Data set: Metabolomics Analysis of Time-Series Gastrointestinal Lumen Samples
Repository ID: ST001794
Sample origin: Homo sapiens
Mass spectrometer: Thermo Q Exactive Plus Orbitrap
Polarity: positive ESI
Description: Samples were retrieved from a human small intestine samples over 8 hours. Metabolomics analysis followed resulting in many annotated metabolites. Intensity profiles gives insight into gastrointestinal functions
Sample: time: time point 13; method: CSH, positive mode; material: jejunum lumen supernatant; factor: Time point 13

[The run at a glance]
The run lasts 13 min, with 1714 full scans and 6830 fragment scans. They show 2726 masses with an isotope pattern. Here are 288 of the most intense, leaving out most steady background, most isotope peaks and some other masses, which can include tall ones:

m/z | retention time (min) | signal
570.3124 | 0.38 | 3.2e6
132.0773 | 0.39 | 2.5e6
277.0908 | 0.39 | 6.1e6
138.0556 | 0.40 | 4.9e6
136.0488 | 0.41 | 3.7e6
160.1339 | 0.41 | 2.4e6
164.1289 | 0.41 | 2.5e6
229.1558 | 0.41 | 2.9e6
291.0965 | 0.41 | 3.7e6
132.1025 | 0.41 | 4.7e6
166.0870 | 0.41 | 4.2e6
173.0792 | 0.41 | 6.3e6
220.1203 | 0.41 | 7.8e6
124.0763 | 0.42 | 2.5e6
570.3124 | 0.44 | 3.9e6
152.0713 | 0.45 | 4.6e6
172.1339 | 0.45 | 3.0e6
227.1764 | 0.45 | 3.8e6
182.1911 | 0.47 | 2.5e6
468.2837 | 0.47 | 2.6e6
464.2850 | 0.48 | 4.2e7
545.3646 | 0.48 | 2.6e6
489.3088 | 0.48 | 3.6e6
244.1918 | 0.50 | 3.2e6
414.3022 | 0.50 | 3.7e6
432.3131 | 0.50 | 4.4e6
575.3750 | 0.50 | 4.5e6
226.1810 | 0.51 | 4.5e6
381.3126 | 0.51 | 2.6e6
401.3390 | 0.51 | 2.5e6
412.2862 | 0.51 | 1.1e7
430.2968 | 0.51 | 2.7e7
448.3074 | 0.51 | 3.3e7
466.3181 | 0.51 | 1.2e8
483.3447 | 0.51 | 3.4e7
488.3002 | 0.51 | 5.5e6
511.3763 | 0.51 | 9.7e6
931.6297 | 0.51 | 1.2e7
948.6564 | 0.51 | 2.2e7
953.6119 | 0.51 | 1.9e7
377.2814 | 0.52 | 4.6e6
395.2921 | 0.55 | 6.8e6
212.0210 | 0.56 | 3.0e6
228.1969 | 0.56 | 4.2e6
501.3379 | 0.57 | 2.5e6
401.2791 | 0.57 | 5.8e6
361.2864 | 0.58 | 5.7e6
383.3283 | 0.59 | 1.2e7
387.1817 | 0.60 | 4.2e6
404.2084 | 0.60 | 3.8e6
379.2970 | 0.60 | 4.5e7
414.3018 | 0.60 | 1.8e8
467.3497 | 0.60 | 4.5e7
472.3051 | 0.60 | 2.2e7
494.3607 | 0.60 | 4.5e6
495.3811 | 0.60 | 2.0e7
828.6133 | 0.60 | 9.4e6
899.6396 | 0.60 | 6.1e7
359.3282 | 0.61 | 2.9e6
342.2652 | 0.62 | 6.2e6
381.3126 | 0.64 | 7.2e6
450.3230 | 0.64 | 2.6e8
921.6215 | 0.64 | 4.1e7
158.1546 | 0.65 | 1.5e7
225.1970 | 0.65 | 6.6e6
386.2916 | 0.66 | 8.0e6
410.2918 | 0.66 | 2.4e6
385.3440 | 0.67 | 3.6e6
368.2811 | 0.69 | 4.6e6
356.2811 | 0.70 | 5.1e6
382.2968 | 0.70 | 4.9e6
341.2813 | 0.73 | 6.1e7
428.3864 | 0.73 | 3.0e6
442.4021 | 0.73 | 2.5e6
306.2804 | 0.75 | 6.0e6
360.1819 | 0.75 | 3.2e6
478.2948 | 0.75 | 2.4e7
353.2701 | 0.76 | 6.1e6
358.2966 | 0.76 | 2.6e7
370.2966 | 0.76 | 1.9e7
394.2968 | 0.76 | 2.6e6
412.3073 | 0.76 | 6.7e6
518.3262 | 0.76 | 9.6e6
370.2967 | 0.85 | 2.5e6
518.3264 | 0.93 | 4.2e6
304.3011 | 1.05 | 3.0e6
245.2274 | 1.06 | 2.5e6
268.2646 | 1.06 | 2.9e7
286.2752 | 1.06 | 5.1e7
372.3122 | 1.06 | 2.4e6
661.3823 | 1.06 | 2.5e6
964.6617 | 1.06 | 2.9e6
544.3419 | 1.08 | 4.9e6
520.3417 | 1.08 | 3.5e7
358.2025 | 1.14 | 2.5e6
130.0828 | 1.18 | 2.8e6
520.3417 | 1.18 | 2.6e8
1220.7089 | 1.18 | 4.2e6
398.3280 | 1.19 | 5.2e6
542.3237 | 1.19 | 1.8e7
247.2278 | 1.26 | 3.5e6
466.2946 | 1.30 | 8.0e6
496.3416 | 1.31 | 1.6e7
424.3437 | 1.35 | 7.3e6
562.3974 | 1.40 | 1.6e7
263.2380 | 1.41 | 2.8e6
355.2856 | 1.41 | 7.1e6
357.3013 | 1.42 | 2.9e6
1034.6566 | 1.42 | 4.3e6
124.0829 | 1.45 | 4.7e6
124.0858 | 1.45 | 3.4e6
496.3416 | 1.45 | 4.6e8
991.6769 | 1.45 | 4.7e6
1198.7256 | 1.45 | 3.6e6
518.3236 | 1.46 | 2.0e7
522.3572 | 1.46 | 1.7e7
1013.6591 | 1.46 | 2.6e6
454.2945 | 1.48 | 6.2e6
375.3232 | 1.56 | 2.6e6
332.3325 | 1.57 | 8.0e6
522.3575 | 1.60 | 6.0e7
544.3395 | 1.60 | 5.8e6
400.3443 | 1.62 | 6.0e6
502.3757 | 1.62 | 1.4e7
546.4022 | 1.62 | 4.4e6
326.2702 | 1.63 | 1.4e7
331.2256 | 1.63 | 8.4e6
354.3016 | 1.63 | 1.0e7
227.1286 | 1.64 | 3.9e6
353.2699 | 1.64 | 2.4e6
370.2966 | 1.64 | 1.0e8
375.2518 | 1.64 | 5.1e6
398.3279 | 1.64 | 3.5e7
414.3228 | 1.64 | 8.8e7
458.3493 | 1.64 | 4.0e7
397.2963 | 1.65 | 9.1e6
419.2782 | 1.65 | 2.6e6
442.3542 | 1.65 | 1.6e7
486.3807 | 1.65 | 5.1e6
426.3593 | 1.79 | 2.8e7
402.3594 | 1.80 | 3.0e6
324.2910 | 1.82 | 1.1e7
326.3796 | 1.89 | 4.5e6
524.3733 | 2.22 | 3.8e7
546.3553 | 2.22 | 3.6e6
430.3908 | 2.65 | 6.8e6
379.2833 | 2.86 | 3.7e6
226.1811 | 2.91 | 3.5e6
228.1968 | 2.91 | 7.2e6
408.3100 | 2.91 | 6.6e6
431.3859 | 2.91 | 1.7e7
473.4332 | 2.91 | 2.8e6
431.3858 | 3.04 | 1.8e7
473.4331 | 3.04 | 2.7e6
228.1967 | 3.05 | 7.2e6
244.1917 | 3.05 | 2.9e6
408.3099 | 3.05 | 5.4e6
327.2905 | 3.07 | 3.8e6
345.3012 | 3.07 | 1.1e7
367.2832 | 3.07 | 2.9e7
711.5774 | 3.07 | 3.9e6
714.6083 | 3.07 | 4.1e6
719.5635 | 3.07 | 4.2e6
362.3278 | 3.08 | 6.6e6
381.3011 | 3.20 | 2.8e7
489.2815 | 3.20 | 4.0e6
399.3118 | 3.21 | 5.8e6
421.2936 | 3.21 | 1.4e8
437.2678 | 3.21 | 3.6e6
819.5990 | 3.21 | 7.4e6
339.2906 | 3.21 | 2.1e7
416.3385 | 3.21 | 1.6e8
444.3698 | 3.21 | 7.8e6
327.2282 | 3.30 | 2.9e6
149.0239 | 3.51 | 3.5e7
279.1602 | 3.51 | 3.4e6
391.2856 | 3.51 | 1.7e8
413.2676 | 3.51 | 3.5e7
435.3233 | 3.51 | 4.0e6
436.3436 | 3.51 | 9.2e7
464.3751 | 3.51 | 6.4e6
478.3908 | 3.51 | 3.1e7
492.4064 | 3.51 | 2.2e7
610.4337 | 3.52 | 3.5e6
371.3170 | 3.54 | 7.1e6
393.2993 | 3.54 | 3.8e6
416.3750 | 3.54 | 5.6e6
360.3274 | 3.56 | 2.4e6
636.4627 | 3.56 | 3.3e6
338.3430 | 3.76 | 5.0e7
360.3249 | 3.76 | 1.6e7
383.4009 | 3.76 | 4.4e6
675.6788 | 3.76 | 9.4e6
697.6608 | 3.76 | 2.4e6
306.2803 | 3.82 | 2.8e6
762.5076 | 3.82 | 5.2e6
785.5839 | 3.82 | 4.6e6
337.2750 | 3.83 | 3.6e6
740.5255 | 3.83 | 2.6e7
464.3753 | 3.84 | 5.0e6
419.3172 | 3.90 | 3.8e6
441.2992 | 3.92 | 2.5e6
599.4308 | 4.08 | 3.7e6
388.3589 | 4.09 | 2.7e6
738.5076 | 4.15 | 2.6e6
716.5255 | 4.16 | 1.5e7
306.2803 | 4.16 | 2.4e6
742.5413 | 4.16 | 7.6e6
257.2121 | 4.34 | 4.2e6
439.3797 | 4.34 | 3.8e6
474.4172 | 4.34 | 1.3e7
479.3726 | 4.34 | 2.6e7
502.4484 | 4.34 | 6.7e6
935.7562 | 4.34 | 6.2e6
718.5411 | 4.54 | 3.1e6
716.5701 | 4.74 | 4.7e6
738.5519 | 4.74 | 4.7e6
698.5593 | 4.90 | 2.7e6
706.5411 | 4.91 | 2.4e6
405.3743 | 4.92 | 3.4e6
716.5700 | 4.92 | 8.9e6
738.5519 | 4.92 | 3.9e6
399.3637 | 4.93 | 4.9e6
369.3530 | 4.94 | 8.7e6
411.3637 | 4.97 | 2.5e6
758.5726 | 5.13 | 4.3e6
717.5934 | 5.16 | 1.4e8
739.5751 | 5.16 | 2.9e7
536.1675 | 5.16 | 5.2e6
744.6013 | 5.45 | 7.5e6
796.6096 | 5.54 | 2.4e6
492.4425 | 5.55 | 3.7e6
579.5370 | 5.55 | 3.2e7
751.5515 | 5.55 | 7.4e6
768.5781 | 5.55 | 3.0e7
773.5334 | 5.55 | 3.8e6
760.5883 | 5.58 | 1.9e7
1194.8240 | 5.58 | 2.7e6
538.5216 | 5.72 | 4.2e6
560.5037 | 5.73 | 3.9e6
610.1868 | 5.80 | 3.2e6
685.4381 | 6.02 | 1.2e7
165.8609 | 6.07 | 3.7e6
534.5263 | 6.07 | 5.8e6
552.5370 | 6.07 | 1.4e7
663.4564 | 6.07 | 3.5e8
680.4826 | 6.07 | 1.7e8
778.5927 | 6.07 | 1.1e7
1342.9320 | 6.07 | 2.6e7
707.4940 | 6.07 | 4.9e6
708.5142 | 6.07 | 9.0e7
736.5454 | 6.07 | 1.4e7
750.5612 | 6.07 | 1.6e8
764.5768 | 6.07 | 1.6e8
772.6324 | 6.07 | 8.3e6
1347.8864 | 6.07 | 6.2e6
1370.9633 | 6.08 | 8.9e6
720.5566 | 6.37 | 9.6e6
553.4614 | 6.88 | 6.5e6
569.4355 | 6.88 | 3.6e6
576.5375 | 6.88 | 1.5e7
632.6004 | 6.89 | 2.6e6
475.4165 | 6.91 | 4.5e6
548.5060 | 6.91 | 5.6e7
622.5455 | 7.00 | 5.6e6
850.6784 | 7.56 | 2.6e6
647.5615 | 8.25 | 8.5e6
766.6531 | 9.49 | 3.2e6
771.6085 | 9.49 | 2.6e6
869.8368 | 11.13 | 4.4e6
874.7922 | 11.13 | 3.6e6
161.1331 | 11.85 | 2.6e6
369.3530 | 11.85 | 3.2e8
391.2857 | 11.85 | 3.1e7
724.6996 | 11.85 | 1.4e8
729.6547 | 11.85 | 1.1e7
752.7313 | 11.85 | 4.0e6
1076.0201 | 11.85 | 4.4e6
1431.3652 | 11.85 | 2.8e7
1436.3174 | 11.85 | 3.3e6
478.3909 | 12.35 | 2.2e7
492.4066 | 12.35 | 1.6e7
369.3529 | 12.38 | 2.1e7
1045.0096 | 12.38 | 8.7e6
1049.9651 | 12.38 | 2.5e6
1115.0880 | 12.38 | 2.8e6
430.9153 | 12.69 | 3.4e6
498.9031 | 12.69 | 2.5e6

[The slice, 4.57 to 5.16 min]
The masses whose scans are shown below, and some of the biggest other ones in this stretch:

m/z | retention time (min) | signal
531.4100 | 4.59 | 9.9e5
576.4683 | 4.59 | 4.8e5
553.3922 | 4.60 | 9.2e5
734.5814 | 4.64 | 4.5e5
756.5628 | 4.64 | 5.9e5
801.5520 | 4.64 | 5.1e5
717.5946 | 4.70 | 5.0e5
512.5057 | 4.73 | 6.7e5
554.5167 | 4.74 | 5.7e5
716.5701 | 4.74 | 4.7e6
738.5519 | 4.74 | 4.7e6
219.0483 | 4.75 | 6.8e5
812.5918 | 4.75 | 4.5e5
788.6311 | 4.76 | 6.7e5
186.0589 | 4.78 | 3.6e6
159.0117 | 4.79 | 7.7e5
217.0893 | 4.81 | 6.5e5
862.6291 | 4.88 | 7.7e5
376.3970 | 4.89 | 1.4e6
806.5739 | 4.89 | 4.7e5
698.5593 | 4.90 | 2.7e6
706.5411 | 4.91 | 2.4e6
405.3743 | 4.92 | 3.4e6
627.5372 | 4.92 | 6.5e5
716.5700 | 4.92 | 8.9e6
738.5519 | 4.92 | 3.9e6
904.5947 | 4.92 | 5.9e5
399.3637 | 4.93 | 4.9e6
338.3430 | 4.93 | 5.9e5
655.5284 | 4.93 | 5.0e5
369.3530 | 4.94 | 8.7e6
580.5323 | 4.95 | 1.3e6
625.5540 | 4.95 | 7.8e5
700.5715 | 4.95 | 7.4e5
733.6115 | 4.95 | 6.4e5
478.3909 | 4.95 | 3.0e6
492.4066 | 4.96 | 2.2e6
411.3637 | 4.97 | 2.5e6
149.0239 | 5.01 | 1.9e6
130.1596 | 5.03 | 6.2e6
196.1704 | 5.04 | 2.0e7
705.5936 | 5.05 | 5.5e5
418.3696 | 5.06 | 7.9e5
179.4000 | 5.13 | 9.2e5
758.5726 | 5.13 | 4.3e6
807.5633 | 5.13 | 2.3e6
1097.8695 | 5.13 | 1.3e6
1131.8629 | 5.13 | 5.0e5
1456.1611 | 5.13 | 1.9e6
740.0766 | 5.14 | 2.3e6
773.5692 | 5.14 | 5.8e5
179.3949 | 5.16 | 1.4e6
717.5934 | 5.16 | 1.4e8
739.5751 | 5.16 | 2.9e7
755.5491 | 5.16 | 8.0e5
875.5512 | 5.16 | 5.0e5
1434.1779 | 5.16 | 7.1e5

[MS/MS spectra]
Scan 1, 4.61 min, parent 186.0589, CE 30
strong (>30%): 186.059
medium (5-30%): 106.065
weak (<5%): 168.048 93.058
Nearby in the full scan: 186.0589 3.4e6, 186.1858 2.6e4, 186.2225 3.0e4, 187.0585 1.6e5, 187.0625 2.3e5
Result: Best ion formula, uncertain: C8H12NO2S+. This spectrum alone may not be enough to confirm it. Estimated probability 0.74.
Assigned peaks: 93.058 = C6H7N+•; 106.065 = C7H8N+ (CH4O2S lost); 168.048 = C8H10NOS+ (H2O lost); 186.059 = precursor

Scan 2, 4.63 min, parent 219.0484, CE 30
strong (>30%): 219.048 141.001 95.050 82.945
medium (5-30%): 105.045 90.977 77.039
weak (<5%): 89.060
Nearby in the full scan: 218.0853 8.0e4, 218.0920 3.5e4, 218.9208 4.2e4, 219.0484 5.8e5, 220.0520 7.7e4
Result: Likely Diphenylsulfone, O=S(=O)(c1ccccc1)c1ccccc1 (C12H10O2S, [M+H]+). Estimated probability 0.87. Class: Benzene and substituted derivatives.
Assigned peaks: 77.039 = C6H5+ phenyl; 95.050 = C6H7O+ (C6H4OS lost); 141.001 = C6H5O2S+ (C6H6 lost); 219.048 = precursor
Structure candidates for C12H10O2S [M+H]+, most likely first: Diphenylsulfone, O=S(=O)(c1ccccc1)c1ccccc1 (0.87); not listed (0.13)

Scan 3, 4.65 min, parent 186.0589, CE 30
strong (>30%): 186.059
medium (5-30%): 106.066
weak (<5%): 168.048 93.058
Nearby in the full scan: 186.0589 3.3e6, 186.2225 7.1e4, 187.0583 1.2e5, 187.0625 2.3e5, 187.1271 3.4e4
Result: Best ion formula, uncertain: C8H12NO2S+. This spectrum alone may not be enough to confirm it. Estimated probability 0.83.
Assigned peaks: 93.058 = C6H7N+•; 106.066 = C7H8N+ (CH4O2S lost); 168.048 = C8H10NOS+ (H2O lost); 186.059 = precursor

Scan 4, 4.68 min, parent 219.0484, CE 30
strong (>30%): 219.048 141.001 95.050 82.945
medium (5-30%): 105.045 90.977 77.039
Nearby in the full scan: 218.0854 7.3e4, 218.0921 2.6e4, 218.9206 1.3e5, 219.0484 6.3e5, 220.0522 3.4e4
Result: Likely Diphenylsulfone, O=S(=O)(c1ccccc1)c1ccccc1 (C12H10O2S, [M+H]+). Estimated probability 0.87. Class: Benzene and substituted derivatives.
Assigned peaks: 77.039 = C6H5+ phenyl; 95.050 = C6H7O+ (C6H4OS lost); 141.001 = C6H5O2S+ (C6H6 lost); 219.048 = precursor
Structure candidates for C12H10O2S [M+H]+, most likely first: Diphenylsulfone, O=S(=O)(c1ccccc1)c1ccccc1 (0.87); not listed (0.13)

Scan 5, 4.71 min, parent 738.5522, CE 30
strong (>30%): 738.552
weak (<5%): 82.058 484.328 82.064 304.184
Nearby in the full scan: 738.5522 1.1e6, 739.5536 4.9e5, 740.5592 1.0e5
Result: Ion formula C40H77NNaO9+; adduct and structure open. This ion alone may not settle the call. Estimated probability 0.97.
Assigned peaks: 82.064 = C3H9NNa+; 304.184 = C22H24O+•; 484.328 = C26H46NO7+; 738.552 = precursor

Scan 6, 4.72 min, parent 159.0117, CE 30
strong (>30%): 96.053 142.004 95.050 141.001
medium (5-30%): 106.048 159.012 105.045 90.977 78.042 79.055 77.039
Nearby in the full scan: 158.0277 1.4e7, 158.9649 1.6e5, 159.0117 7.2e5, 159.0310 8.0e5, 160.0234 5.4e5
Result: Ion formula C6H7O3S+; adduct and structure open. Much of the strong signal is not assigned to this ion. The spectrum may be mixed.

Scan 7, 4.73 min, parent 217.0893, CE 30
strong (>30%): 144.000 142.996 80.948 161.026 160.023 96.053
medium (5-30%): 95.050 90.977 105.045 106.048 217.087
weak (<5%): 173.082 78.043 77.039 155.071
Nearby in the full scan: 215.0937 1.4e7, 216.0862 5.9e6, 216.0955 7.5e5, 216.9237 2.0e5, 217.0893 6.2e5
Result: Mass differences fit C4H8 to 161.026. Low-mass fragments fit 95.050 C6H7O+.

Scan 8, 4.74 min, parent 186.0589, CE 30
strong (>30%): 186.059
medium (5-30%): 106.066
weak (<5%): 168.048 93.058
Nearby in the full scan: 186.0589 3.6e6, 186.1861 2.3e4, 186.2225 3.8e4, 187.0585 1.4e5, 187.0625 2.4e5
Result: Best ion formula, uncertain: C8H12NO2S+. This spectrum alone may not be enough to confirm it. Estimated probability 0.82.
Assigned peaks: 93.058 = C6H7N+•; 106.066 = C7H8N+ (CH4O2S lost); 168.048 = C8H10NOS+ (H2O lost); 186.059 = precursor

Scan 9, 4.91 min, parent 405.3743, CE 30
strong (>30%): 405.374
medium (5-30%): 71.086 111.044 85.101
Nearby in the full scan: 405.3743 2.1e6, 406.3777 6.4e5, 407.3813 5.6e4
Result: Tentatively 5-henicosylbenzene-1,3-diol, CCCCCCCCCCCCCCCCCCCCCc1cc(O)cc(O)c1 or a related isomer (C27H48O2, [M+H]+). Estimated probability 0.61.
Assigned peaks: 71.086 = C5H11+; 85.101 = C6H13+; 111.044 = C6H7O2+; 405.374 = precursor
Structure candidates for C27H48O2 [M+H]+, most likely first: 5-henicosylbenzene-1,3-diol, CCCCCCCCCCCCCCCCCCCCCc1cc(O)cc(O)c1 (0.33); 4-henicosoxyphenol, CCCCCCCCCCCCCCCCCCCCCOc1ccc(O)cc1 (0.05); 2-henicosylbenzene-1,3-diol, CCCCCCCCCCCCCCCCCCCCCc1c(O)cccc1O (0.05); not listed (0.57)

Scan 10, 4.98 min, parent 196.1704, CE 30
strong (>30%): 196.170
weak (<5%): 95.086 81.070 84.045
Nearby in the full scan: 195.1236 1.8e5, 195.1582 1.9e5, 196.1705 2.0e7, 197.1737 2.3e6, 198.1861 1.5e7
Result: Ion formula C12H22NO+; adduct and structure open. Estimated probability 1.00.
Assigned peaks: 81.070 = C6H9+ (C6H13NO lost); 84.045 = C4H6NO+ (C8H16 lost); 95.086 = C7H11+ (C5H11NO lost); 196.170 = precursor

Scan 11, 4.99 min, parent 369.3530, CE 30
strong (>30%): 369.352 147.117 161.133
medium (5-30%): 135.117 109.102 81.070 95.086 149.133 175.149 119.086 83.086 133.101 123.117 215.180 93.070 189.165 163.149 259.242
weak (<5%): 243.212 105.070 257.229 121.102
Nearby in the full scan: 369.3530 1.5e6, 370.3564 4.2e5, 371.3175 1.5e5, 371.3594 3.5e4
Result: Ion formula C27H45+; adduct and structure open. Estimated probability 1.00. Class: Steroids and steroid derivatives.
Assigned peaks: 81.070 = C6H9+; 83.086 = C6H11+; 93.070 = C7H9+; 95.086 = C7H11+; 105.070 = C8H9+; 109.102 = C8H13+; 119.086 = C9H11+; 121.102 = C9H13+; 123.117 = C9H15+; 133.101 = C10H13+; 135.117 = C10H15+; 147.117 = C11H15+; 149.133 = C11H17+; 161.133 = C12H17+; 163.149 = C12H19+; 175.149 = C13H19+ (C14H26 lost); 189.165 = C14H21+ (C13H24 lost); 215.180 = C16H23+ (C11H22 lost); 243.212 = C18H27+ (C9H18 lost); 259.242 = C19H31+ (C8H14 lost); 369.352 = precursor

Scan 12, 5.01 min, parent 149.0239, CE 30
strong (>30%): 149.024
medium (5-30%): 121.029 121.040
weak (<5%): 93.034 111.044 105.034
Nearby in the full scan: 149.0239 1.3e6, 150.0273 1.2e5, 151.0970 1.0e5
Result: Ion formula C8H5O3+; adduct and structure open. May be an in-source fragment. Estimated probability 1.00.
Assigned peaks: 93.034 = C6H5O+ (C2O2 lost); 105.034 = C7H5O+ (CO2 lost); 121.029 = C7H5O2+ (CO lost); 149.024 = precursor

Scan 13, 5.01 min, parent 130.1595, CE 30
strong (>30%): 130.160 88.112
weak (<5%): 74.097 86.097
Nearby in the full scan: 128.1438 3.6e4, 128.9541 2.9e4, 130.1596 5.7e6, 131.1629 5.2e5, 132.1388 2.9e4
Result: Ion formula C8H20N+; adduct and structure open. Estimated probability 1.00. Class: Organonitrogen compounds.
Assigned peaks: 74.097 = C4H12N+ (C4H8 lost); 88.112 = C5H14N+ (C3H6 lost); 130.160 = precursor

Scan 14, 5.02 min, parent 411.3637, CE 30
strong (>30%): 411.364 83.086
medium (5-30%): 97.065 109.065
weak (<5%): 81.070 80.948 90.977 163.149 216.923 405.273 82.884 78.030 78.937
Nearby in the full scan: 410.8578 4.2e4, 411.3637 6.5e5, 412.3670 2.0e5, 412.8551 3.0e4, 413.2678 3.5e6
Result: Ion C29H47O+, likely [M+H]+ of C29H46O; structure open. Estimated probability 0.95. Class: Steroids and steroid derivatives.
Assigned peaks: 81.070 = C6H9+; 83.086 = C6H11+; 97.065 = C6H9O+; 109.065 = C7H9O+; 163.149 = C12H19+; 411.364 = precursor
Structure candidates for C29H46O [M+H]+, most likely first: Stigmasta-4,22-dien-3-one, CCC(C=CC(C)C1CCC2C3CCC4=CC(=O)CCC4(C)C3CCC12C)C(C)C (0.43); CC(=CC(C)C1CCC2C3CCC4=CC(=O)CCC4(C)C3CCC12C)C(C)C(C)C (0.04); C=C(C)C(C)(C)CCC(C)C1CCC2C3CCC4=CC(=O)CCC4(C)C3CCC12C (0.03); CCC1CC(C)C2C(CC3C4CCC5=CC(=O)CCC5(C)C4CCC32C)C1C(C)C (0.03); not listed (0.47)

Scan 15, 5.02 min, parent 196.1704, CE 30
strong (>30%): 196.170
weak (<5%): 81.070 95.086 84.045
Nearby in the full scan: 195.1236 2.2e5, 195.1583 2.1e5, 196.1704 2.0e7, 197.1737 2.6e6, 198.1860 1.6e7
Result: Ion formula C12H22NO+; adduct and structure open. Estimated probability 1.00.
Assigned peaks: 81.070 = C6H9+ (C6H13NO lost); 84.045 = C4H6NO+ (C8H16 lost); 95.086 = C7H11+ (C5H11NO lost); 196.170 = precursor

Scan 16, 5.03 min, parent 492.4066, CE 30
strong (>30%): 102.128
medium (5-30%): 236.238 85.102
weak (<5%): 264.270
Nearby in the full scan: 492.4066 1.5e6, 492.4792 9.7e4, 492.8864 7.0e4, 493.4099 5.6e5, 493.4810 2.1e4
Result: Best ion formula, uncertain: C30H54NO4+. Estimated probability 0.81.
Assigned peaks: 85.102 = C6H13+; 236.238 = C16H30N+; 264.270 = C18H34N+

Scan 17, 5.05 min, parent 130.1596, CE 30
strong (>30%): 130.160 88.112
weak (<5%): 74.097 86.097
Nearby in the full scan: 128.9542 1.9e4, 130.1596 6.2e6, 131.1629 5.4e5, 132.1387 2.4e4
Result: Ion formula C8H20N+; adduct and structure open. Estimated probability 1.00. Class: Organonitrogen compounds.
Assigned peaks: 74.097 = C4H12N+ (C4H8 lost); 88.112 = C5H14N+ (C3H6 lost); 130.160 = precursor

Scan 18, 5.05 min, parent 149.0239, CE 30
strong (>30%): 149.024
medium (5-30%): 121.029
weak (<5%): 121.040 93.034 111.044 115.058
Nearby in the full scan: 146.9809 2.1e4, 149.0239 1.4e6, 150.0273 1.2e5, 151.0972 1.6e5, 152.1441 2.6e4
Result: Ion formula C8H5O3+; adduct and structure open. May be an in-source fragment. Estimated probability 1.00.
Assigned peaks: 93.034 = C6H5O+ (C2O2 lost); 121.029 = C7H5O2+ (CO lost); 149.024 = precursor

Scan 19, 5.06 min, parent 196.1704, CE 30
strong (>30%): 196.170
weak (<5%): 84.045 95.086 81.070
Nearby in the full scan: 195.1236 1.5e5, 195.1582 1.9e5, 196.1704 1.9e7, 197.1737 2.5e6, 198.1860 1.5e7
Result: Ion formula C12H22NO+; adduct and structure open. Estimated probability 1.00.
Assigned peaks: 81.070 = C6H9+ (C6H13NO lost); 84.045 = C4H6NO+ (C8H16 lost); 95.086 = C7H11+ (C5H11NO lost); 196.170 = precursor

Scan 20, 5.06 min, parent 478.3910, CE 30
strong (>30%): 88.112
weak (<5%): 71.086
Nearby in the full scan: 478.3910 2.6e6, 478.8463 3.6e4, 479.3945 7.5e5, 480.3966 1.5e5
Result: Ion formula C29H52NO4+; adduct and structure open. Estimated probability 0.92. Class: Steroids and steroid derivatives.
Assigned peaks: 88.112 = C5H14N+

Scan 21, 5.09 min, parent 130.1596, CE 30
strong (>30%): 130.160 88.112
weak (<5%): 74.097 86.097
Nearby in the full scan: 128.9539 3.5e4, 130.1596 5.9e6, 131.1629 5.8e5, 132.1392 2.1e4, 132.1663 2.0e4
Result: Ion formula C8H20N+; adduct and structure open. Estimated probability 1.00. Class: Organonitrogen compounds.
Assigned peaks: 74.097 = C4H12N+ (C4H8 lost); 88.112 = C5H14N+ (C3H6 lost); 130.160 = precursor

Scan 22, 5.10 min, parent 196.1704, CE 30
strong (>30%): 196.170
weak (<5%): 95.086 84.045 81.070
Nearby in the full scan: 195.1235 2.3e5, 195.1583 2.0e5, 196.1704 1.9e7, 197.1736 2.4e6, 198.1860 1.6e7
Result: Ion formula C12H22NO+; adduct and structure open. Estimated probability 1.00.
Assigned peaks: 81.070 = C6H9+ (C6H13NO lost); 84.045 = C4H6NO+ (C8H16 lost); 95.086 = C7H11+ (C5H11NO lost); 196.170 = precursor

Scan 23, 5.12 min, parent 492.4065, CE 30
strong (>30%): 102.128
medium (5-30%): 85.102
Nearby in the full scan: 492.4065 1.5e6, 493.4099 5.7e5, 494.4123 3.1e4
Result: Best ion formula, uncertain: C30H54NO4+. Estimated probability 0.81.
Assigned peaks: 85.102 = C6H13+

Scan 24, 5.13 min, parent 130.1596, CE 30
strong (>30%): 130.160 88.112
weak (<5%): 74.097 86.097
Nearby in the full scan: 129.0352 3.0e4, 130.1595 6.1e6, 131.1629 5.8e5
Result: Ion formula C8H20N+; adduct and structure open. Estimated probability 1.00. Class: Organonitrogen compounds.
Assigned peaks: 74.097 = C4H12N+ (C4H8 lost); 88.112 = C5H14N+ (C3H6 lost); 130.160 = precursor

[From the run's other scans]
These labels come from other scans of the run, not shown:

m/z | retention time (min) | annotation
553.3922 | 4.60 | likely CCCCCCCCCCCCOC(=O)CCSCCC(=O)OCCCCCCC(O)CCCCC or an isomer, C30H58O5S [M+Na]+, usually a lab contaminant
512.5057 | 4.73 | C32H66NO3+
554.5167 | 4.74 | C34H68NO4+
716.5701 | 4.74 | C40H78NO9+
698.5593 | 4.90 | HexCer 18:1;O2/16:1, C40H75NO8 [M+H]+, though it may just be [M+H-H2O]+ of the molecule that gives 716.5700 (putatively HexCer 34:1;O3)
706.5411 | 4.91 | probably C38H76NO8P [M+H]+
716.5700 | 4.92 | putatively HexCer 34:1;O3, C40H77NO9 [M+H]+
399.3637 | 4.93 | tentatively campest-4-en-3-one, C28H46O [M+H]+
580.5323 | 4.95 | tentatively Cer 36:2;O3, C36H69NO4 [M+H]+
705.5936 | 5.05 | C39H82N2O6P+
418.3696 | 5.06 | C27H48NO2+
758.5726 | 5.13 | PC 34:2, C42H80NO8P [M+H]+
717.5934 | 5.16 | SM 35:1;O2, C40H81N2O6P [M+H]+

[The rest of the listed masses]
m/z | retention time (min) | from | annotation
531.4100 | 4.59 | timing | probably [M+H]+ of the molecule that gives 553.3922 (likely CCCCCCCCCCCCOC(=O)CCSCCC(=O)OCCCCCCC(O)CCCCC or an isomer), usually a lab contaminant
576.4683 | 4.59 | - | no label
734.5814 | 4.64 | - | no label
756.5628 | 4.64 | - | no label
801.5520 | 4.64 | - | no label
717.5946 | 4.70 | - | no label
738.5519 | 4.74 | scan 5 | probably C40H77NNaO9+
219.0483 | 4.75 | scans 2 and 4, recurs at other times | likely Diphenylsulfone, C12H10O2S [M+H]+, usually a lab contaminant (perhaps background, or a peak's tail)
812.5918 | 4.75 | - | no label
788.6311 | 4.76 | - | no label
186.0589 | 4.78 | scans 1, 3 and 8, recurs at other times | tentatively C8H12NO2S+ (perhaps background, or a peak's tail)
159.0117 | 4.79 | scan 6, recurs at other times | probably C6H7O3S+ (the spectrum may be mixed) (perhaps background, or a peak's tail)
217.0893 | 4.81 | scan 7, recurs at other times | no label (perhaps background, or a peak's tail)
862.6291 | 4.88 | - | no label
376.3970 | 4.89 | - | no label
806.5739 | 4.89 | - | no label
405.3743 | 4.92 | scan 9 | tentatively 5-henicosylbenzene-1,3-diol or an isomer, C27H48O2 [M+H]+
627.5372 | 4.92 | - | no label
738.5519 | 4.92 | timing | probably [M+Na]+ of the molecule that gives 716.5700 (putatively HexCer 34:1;O3)
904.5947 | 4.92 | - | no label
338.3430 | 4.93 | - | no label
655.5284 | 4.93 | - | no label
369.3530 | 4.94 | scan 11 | C27H45+
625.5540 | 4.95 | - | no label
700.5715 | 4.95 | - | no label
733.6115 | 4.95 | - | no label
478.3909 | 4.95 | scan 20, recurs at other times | C29H52NO4+ (perhaps background, or a peak's tail)
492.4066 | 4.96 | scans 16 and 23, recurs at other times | tentatively C30H54NO4+ (perhaps background, or a peak's tail)
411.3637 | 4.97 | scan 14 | probably C29H46O [M+H]+
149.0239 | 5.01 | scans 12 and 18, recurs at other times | C8H5O3+ (perhaps background, or a peak's tail)
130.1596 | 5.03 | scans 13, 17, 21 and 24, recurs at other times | C8H20N+ (perhaps background, or a peak's tail)
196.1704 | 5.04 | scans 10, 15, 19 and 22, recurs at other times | C12H22NO+ (perhaps background, or a peak's tail)
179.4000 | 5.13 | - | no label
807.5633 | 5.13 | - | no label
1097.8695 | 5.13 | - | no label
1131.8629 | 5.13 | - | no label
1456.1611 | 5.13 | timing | probably [2M+Na]+ of the molecule that gives 717.5934 (SM 35:1;O2)
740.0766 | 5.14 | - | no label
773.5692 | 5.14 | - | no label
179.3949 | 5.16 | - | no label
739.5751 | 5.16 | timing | probably [M+Na]+ of the molecule that gives 717.5934 (SM 35:1;O2)
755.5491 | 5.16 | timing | probably [M+K]+ of the molecule that gives 717.5934 (SM 35:1;O2)
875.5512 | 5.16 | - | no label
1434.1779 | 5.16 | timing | probably [2M+H]+ of the molecule that gives 717.5934 (SM 35:1;O2)

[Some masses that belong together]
- At 4.60 min, 2 masses probably come from one molecule, likely CCCCCCCCCCCCOC(=O)CCSCCC(=O)OCCCCCCC(O)CCCCC or an isomer (C30H58O5S), usually a lab contaminant: 553.3922 [M+Na]+ and 531.4100 [M+H]+.
- At 4.92 min, 2 masses probably come from one molecule, putatively HexCer 34:1;O3 (C40H77NO9): 716.5700 [M+H]+ and 738.5519 [M+Na]+.
- At 5.16 min, 5 masses probably come from one molecule, SM 35:1;O2 (C40H81N2O6P): 717.5934 [M+H]+, 739.5751 [M+Na]+, 755.5491 [M+K]+, 1434.1779 [2M+H]+ and 1456.1611 [2M+Na]+.